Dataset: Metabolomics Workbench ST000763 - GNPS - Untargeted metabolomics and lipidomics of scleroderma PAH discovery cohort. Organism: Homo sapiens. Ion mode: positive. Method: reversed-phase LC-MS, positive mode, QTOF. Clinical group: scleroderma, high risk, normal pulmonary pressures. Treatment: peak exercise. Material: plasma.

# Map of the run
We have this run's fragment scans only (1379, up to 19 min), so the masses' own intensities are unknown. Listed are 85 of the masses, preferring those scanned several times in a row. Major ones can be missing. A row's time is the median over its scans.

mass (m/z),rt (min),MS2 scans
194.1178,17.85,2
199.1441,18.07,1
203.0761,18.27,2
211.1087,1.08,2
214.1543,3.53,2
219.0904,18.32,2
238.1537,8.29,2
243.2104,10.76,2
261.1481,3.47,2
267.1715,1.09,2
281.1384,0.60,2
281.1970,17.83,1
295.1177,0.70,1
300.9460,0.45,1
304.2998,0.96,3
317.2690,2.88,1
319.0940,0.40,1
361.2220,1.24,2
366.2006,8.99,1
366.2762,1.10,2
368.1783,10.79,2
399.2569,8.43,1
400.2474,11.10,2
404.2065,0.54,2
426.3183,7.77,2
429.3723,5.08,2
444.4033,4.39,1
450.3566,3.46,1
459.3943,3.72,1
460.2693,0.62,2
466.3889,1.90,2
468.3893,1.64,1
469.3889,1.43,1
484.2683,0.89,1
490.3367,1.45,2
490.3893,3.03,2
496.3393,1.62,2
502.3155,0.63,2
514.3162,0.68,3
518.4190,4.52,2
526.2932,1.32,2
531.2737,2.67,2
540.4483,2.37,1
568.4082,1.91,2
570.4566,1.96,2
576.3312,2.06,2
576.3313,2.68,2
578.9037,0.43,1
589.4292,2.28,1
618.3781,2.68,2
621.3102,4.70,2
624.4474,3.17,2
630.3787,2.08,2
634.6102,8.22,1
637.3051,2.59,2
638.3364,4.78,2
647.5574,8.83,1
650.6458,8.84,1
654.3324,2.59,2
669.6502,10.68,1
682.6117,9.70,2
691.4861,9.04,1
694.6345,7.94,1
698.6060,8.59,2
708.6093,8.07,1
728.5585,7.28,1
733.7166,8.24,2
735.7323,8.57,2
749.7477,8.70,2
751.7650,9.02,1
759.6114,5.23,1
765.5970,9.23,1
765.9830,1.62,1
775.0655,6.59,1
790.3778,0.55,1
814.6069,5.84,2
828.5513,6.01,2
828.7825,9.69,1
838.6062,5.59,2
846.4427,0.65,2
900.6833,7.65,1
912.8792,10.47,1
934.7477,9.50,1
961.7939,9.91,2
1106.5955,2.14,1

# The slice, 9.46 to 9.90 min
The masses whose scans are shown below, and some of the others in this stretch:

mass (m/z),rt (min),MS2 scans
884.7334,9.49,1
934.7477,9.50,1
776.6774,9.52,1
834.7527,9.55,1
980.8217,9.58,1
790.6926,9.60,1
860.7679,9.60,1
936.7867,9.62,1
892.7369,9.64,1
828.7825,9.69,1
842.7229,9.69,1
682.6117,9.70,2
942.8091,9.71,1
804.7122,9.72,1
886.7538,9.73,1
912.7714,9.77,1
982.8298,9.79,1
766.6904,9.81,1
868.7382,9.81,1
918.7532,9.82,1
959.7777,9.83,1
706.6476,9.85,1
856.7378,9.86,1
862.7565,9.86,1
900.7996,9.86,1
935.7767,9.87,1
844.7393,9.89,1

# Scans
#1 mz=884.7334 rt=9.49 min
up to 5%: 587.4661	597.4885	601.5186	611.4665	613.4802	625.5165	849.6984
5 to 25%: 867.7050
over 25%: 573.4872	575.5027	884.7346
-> Best ion formula, uncertain: C55H98NO7+.
Peaks: 573.4872 = C37H65O4+; 575.5027 = C37H67O4+; 601.5186 = C39H69O4+; 867.7050 = C55H95O7+ (NH3 lost); 884.7346 = precursor

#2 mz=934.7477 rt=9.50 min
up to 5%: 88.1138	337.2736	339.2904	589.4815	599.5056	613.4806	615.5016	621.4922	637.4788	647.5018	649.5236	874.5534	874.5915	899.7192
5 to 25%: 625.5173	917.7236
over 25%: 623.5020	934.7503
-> Likely formula C59H96O7 ([M+NH4]+, ion C59H100NO7+). Confidence 0.89.
Peaks: 337.2736 = C21H37O3+; 339.2904 = C21H39O3+; 613.4806 = C39H65O5+; 623.5020 = C41H67O4+; 625.5173 = C41H69O4+; 647.5018 = C43H67O4+; 917.7236 = C59H97O7+ (NH3 lost); 934.7503 = precursor

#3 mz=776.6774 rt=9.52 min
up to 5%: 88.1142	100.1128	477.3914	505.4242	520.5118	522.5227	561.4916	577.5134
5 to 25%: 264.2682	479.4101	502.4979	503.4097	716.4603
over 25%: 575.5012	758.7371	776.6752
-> The ion is C48H90NO6+. Confidence 0.94. Likely class: Glycerolipids.
Peaks: 264.2682 = C18H34N+; 479.4101 = C30H55O4+; 502.4979 = C34H64NO+; 503.4097 = C32H55O4+; 575.5012 = C37H67O4+; 776.6752 = precursor

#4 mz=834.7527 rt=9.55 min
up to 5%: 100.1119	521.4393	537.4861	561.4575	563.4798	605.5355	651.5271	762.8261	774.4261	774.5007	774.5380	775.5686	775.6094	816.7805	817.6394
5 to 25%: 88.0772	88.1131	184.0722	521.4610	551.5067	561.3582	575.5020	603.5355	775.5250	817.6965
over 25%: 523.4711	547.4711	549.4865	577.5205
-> Best ion formula, uncertain: C52H100NO6+. Confidence 0.63.
Peaks: 523.4711 = C33H63O4+; 547.4711 = C35H63O4+; 549.4865 = C35H65O4+; 551.5067 = C35H67O4+; 575.5020 = C37H67O4+; 577.5205 = C37H69O4+; 603.5355 = C39H71O4+

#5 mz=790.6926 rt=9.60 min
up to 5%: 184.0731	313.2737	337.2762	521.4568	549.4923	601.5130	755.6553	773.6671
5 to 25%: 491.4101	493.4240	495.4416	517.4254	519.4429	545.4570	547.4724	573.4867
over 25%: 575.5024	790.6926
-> Level 3: TG 46:3 | C49H88O6 | [M+NH4]+.
Peaks: 313.2737 = C19H37O3+; 491.4101 = C31H55O4+; 493.4240 = C31H57O4+; 495.4416 = C31H59O4+; 517.4254 = C33H57O4+; 519.4429 = C33H59O4+; 545.4570 = C35H61O4+; 547.4724 = C35H63O4+; 573.4867 = C37H65O4+; 575.5024 = C37H67O4+; 773.6671 = C49H89O6+ (NH3 lost); 790.6926 = precursor

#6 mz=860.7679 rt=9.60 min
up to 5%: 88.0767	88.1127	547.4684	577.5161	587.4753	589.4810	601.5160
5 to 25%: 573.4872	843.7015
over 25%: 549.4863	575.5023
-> triacylglycerol; TG 51:3; C54H98O6; [M+NH4]+. Sum composition; the individual chains are not resolved.
Peaks: 549.4863 = C35H65O4+; 573.4872 = C37H65O4+; 575.5023 = C37H67O4+

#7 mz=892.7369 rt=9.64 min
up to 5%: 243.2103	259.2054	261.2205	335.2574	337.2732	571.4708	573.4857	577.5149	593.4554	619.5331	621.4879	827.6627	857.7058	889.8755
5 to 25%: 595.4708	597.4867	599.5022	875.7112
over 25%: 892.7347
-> [M+NH4]+ of TG 54:8, C57H94O6 (rule-based lipid annotation). Sum composition; the individual chains are not resolved.
Peaks: 261.2205 = C18H29O+; 337.2732 = C21H37O3+; 571.4708 = C37H63O4+; 595.4708 = C39H63O4+; 597.4867 = C39H65O4+; 599.5022 = C39H67O4+; 857.7058 = C57H93O5+ (H2O + NH3 lost); 875.7112 = C57H95O6+ (NH3 lost); 892.7347 = precursor

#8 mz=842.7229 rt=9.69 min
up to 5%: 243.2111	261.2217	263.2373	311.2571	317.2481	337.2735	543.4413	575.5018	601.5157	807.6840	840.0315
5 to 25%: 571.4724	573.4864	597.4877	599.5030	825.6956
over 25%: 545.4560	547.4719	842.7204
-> Level 3: TG 50:5 | C53H92O6 | [M+NH4]+. Only the total of carbons and double bonds is known.
Peaks: 261.2217 = C18H29O+; 337.2735 = C21H37O3+; 543.4413 = C35H59O4+; 545.4560 = C35H61O4+; 547.4719 = C35H63O4+; 571.4724 = C37H63O4+; 573.4864 = C37H65O4+; 597.4877 = C39H65O4+; 599.5030 = C39H67O4+; 807.6840 = C53H91O5+ (H2O + NH3 lost); 825.6956 = C53H93O6+ (NH3 lost); 842.7204 = precursor

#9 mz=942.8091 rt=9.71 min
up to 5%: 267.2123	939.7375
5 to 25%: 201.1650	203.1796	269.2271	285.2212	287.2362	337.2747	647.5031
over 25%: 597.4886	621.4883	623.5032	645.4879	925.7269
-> The ion is C57H109NNaO7+. Another ion of the same compound would help confirm this.

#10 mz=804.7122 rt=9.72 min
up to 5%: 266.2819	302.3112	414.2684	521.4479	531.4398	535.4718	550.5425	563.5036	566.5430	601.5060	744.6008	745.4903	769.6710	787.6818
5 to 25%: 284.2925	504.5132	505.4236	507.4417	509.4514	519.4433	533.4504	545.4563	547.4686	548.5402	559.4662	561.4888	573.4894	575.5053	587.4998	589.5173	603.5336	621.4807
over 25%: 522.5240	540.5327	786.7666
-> The ion is C50H94NO6+. Confidence 0.98. Likely class: Glycerolipids.
Peaks: 504.5132 = C34H66NO+; 505.4236 = C32H57O4+; 507.4417 = C32H59O4+; 519.4433 = C33H59O4+; 522.5240 = C34H68NO2+; 531.4398 = C34H59O4+; 535.4718 = C34H63O4+; 540.5327 = C34H70NO3+; 545.4563 = C35H61O4+; 548.5402 = C36H70NO2+; 561.4888 = C36H65O4+; 573.4894 = C37H65O4+; 575.5053 = C37H67O4+; 589.5173 = C38H69O4+; 603.5336 = C39H71O4+; 787.6818 = C50H91O6+ (NH3 lost)

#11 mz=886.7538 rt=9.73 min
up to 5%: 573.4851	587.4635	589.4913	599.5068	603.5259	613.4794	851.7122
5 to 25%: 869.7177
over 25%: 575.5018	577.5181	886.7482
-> Best ion formula, uncertain: C55H100NO7+.
Peaks: 573.4851 = C37H65O4+; 575.5018 = C37H67O4+; 577.5181 = C37H69O4+; 599.5068 = C39H67O4+; 613.4794 = C39H65O5+; 886.7482 = precursor

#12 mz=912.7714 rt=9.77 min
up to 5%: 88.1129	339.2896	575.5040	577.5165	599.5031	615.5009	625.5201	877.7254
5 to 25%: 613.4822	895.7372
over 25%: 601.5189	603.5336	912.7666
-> Best ion formula, uncertain: C57H102NO7+.
Peaks: 575.5040 = C37H67O4+; 577.5165 = C37H69O4+; 599.5031 = C39H67O4+; 601.5189 = C39H69O4+; 603.5336 = C39H71O4+; 613.4822 = C39H65O5+; 625.5201 = C41H69O4+; 895.7372 = C57H99O7+ (NH3 lost); 912.7666 = precursor

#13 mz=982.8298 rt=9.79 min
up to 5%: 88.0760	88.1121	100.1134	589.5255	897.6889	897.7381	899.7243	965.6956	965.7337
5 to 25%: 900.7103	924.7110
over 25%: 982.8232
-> Low-mass fragments fit 88.1121 C5H14N+, 88.0760 C4H10NO+.

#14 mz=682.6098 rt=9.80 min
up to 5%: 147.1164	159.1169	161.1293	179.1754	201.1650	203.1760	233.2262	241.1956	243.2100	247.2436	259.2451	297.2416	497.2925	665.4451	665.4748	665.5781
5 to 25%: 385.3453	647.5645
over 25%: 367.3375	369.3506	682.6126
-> Lipid CE 18:2;O (C45H76O3, [M+NH4]+); chains and positions are not fixed. Confidence 0.91.
Peaks: 297.2416 = C18H33O3+; 367.3375 = C27H43+; 369.3506 = C27H45+; 385.3453 = C27H45O+; 682.6126 = precursor

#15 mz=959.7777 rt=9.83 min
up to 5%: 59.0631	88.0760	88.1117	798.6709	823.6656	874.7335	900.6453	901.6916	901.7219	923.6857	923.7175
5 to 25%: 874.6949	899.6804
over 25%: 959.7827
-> Best ion formula, uncertain: C61H103N2O6+. Another ion of the same compound would help confirm this.

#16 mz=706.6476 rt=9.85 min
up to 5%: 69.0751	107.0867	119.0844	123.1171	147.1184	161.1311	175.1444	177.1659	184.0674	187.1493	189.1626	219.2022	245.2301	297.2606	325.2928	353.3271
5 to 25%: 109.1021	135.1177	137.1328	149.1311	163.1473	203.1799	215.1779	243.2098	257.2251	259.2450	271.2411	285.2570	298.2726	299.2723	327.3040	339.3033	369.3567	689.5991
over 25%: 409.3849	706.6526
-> Likely formula C48H80O2 ([M+NH4]+, ion C48H84NO2+). This scan alone may not settle the call. Confidence 0.73.
Possible structures for C48H80O2 [M+NH4]+ (probability): CCCCCC=CCC=CCCCCCCCCCC(=O)OC1CCC2(C)C(=CCC3C2CCC2(C)C(C(C)C=CC(C)C(C)C)CCC32)C1 (0.33); C=C(C)C1CCC2(C)CCC3(C)C(CCC4C5(C)CCC(OC(=O)CCCCCCCC=CCC=CCCCCC)C(C)(C)C5CCC43C)C12 (0.05); SE 28:1/20:3, CCCCCC=CCC=CCC=CCCCCCCC(=O)OC1CCC2(C)C(=CCC3C2CCC2(C)C(C(C)CCC(C)C(C)C)CCC32)C1 (0.03); not listed (0.59)
Peaks: 109.1021 = C8H13+; 123.1171 = C9H15+; 135.1177 = C10H15+; 137.1328 = C10H17+; 163.1473 = C12H19+; 187.1493 = C14H19+; 203.1799 = C15H23+; 243.2098 = C18H27+; 257.2251 = C19H29+; 271.2411 = C20H31+; 285.2570 = C21H33+; 298.2726 = C18H36NO2+; 299.2723 = C22H35+; 327.3040 = C24H39+; 339.3033 = C25H39+; 409.3849 = C30H49+; 706.6526 = precursor

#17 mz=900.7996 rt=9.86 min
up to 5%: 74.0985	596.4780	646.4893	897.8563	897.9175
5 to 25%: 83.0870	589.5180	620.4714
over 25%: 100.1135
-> The ion is C57H106NO6+. This scan alone may not settle the call.

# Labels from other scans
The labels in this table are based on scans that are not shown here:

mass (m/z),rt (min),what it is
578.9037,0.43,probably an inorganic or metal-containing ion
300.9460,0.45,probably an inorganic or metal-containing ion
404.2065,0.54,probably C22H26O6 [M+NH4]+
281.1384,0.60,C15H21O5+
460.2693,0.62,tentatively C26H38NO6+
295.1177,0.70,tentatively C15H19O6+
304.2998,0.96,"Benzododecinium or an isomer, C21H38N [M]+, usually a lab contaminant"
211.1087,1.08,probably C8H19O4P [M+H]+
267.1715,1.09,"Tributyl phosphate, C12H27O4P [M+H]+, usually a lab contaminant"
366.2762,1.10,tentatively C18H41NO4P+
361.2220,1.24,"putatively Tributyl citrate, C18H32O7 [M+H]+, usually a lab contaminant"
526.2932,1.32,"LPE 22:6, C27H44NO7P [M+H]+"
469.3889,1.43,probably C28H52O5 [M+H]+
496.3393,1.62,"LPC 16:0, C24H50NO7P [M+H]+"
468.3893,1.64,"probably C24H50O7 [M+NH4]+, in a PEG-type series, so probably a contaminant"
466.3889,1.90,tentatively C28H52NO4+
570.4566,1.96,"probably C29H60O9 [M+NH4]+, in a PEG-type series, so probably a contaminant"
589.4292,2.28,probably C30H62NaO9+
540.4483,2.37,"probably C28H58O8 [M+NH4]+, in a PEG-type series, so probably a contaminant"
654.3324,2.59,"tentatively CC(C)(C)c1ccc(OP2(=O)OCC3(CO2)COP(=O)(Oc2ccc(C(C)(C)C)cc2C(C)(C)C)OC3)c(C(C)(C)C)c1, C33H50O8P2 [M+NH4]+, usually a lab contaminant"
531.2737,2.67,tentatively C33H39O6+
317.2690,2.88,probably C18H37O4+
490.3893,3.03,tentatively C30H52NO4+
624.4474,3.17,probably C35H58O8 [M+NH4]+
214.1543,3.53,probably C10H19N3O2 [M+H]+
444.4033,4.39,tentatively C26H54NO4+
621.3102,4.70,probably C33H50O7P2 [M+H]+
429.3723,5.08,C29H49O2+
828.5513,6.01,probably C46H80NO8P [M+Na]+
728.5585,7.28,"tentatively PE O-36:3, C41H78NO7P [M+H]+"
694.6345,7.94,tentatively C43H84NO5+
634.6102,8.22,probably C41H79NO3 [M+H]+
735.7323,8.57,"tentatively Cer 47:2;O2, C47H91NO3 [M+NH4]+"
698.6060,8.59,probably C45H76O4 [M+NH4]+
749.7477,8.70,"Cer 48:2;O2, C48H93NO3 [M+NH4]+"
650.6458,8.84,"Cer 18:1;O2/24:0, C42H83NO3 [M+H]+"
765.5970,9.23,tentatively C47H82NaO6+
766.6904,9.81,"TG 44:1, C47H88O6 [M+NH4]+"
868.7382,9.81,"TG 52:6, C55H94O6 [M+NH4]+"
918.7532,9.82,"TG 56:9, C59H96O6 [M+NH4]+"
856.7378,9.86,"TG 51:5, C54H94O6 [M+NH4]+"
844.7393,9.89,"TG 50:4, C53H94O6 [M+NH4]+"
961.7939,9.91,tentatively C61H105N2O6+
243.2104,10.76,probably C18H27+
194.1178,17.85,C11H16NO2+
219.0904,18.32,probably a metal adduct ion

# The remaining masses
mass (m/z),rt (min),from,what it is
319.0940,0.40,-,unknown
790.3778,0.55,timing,probably [2M+NH4]+ of the molecule that gives 404.2065 (C22H26O6)
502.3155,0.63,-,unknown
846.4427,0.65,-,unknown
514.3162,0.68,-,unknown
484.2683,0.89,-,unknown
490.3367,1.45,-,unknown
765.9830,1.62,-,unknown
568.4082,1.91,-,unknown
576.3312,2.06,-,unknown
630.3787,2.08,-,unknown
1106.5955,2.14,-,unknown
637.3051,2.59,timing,"probably [M+H]+ of the molecule that gives 654.3324 (C33H50O8P2), usually a lab contaminant"
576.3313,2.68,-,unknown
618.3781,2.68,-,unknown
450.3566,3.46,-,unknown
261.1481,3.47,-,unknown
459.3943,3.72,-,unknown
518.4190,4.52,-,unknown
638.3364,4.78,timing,probably [M+NH4]+ of the molecule that gives 621.3102 (C33H50O7P2)
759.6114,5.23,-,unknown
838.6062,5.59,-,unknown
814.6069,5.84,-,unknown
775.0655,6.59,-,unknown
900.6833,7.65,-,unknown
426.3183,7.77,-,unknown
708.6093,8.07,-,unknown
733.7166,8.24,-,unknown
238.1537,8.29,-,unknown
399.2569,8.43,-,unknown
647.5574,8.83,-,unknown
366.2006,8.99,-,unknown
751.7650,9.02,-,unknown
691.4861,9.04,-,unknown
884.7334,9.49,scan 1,tentatively C55H98NO7+
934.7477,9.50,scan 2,probably C59H96O7 [M+NH4]+
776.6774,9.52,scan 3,C48H90NO6+
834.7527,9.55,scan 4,tentatively C52H100NO6+
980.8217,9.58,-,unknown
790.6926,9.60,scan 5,"TG 46:3, C49H88O6 [M+NH4]+"
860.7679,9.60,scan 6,"TG 51:3, C54H98O6 [M+NH4]+"
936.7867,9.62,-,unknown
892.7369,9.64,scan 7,"TG 54:8, C57H94O6 [M+NH4]+"
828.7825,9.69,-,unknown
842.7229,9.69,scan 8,"TG 50:5, C53H92O6 [M+NH4]+"
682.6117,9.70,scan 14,"CE 18:2;O, C45H76O3 [M+NH4]+"
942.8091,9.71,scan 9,probably C57H109NNaO7+
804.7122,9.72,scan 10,C50H94NO6+
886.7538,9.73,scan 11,tentatively C55H100NO7+
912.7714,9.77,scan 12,tentatively C57H102NO7+
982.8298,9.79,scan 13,unknown
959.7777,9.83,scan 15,tentatively C61H103N2O6+
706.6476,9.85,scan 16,probably C48H80O2 [M+NH4]+
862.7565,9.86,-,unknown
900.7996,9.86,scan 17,probably C57H106NO6+
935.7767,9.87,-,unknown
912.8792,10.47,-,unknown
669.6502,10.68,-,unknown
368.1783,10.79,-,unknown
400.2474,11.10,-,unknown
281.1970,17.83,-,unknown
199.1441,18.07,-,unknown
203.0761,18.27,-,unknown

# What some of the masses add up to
- At 0.54 min, 2 masses probably come from one molecule, C22H26O6: 404.2065 [M+NH4]+ and 790.3778 [2M+NH4]+.
- At 2.59 min, 2 masses probably come from one molecule, tentatively CC(C)(C)c1ccc(OP2(=O)OCC3(CO2)COP(=O)(Oc2ccc(C(C)(C)C)cc2C(C)(C)C)OC3)c(C(C)(C)C)c1 (C33H50O8P2), usually a lab contaminant: 654.3324 [M+NH4]+ and 637.3051 [M+H]+.
- At 4.70 min, 2 masses probably come from one molecule, C33H50O7P2: 621.3102 [M+H]+ and 638.3364 [M+NH4]+.